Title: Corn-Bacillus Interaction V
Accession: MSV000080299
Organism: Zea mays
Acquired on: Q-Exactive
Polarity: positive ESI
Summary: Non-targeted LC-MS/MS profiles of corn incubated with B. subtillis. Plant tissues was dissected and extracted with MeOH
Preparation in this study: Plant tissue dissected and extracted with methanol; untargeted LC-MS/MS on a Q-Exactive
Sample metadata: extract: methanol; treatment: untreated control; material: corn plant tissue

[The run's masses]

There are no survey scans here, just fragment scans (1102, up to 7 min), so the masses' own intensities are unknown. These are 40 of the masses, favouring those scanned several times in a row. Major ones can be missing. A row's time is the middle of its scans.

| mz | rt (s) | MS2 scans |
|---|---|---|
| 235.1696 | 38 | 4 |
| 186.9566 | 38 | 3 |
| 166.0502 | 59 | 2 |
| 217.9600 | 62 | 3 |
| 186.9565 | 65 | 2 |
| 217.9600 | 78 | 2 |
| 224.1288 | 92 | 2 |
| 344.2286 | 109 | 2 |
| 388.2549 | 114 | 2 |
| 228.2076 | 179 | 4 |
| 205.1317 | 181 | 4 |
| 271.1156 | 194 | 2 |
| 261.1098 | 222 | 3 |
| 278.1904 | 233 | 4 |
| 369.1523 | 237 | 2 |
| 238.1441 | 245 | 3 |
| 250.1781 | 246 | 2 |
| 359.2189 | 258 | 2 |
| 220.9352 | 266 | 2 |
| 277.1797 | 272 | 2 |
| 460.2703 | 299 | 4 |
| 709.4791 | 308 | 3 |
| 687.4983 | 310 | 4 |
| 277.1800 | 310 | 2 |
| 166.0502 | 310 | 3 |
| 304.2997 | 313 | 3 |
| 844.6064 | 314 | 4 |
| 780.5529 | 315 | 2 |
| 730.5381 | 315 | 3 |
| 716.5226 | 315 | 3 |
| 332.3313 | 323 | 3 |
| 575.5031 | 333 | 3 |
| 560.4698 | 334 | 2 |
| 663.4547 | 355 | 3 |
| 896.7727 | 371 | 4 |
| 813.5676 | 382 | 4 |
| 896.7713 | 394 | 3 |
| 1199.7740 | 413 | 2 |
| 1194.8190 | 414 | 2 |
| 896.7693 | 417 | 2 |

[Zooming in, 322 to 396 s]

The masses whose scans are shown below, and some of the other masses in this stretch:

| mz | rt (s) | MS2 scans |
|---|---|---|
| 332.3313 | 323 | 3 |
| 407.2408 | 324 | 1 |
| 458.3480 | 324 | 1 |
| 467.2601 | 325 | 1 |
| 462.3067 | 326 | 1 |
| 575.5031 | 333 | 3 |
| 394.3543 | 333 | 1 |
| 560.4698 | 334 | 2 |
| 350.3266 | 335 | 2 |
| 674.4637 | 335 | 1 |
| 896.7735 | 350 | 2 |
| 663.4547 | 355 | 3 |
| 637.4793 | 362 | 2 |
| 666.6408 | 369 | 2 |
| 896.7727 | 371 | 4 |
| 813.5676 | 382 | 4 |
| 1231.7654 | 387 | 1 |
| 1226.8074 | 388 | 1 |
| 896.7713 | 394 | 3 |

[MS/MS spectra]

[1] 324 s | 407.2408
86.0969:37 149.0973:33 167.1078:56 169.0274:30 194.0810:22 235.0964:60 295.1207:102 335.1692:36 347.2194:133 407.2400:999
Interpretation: Losses from the precursor: C2H4O2 to 347.2194.

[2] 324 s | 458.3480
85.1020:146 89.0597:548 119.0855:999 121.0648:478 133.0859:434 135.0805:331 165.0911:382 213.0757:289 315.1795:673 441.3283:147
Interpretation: Fragment formulas: 315.1795 C16H27O6+, 121.0648 C8H9O+, 119.0855 C9H11+. C25H48NO6+; most likely C25H44O6 as [M+NH4]+. No structure assigned.
Candidates for C25H44O6 [M+NH4]+, with the chance of each: CCCCCCCCCc1ccc(OCCOCCOCCOCCOCCO)cc1 43% | CCCCCCC(C)(C)c1ccc(OCCOCCOCCOCCOCCO)cc1 5% | none of these 52%

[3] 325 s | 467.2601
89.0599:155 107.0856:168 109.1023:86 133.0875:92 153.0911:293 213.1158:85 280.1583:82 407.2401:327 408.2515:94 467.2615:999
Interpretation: Losses from the precursor: C2H4O2 to 407.2401.

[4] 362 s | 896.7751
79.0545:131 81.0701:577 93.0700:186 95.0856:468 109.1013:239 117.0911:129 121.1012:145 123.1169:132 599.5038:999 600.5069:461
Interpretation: Fragment formulas: 599.5038 C39H67O4+, 109.1013 C8H13+, 95.0856 C7H11+, 81.0701 C6H9+. Lipid: TG 54:6 (C57H98O6, [M+NH4]+).

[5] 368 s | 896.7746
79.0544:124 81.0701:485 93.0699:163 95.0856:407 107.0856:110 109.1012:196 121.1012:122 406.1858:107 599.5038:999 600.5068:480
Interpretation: Fragments: 599.5038 C39H67O4+, 81.0701 C6H9+. [M+NH4]+ of TG 54:6, C57H98O6 (rule-based lipid annotation).

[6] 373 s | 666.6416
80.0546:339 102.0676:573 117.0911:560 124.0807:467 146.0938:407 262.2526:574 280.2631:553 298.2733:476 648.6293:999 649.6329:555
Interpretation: Peaks explained: 648.6293 C42H82NO3+, 262.2526 C18H32N+, 117.0911 C6H13O2+. C42H84NO4+; most likely C42H83NO4 as [M+H]+. No structure assigned. Likely class: Sphingolipids.

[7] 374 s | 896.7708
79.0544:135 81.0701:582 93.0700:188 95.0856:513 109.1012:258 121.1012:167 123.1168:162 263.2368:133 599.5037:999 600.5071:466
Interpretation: Assigned ions: 599.5037 C39H67O4+, 109.1012 C8H13+, 95.0856 C7H11+, 81.0701 C6H9+. triacylglycerol; TG 54:6; C57H98O6; [M+NH4]+.

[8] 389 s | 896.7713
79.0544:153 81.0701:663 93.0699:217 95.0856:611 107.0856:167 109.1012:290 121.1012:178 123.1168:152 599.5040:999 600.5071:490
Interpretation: Fragments: 599.5040 C39H67O4+, 109.1012 C8H13+, 95.0856 C7H11+, 81.0701 C6H9+. [M+NH4]+ of TG 54:6, C57H98O6 (rule-based lipid annotation).

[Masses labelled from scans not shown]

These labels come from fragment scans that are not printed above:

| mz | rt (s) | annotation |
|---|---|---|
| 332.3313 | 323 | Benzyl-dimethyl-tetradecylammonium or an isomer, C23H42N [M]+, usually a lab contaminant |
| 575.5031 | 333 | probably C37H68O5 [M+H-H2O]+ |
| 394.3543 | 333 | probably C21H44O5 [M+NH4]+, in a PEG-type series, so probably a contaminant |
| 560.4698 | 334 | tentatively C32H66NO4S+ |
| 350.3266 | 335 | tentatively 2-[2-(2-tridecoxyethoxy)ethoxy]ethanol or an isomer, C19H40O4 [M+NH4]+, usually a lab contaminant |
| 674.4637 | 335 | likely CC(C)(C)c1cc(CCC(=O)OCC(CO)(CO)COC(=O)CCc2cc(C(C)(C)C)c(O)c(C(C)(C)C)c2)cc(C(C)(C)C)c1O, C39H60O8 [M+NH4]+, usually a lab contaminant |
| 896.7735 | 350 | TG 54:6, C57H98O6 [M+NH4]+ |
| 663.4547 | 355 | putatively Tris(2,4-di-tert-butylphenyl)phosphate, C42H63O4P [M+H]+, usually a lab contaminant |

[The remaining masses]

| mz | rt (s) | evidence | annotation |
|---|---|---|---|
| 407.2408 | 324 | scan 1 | unlabelled |
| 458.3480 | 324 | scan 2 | probably C25H44O6 [M+NH4]+ |
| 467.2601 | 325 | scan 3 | unlabelled |
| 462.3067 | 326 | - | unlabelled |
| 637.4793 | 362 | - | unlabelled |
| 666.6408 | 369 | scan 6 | probably C42H83NO4 [M+H]+ |
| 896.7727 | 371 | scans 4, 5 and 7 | TG 54:6, C57H98O6 [M+NH4]+ |
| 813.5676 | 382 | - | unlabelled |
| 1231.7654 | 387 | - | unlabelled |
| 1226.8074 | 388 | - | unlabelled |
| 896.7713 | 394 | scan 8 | TG 54:6, C57H98O6 [M+NH4]+ |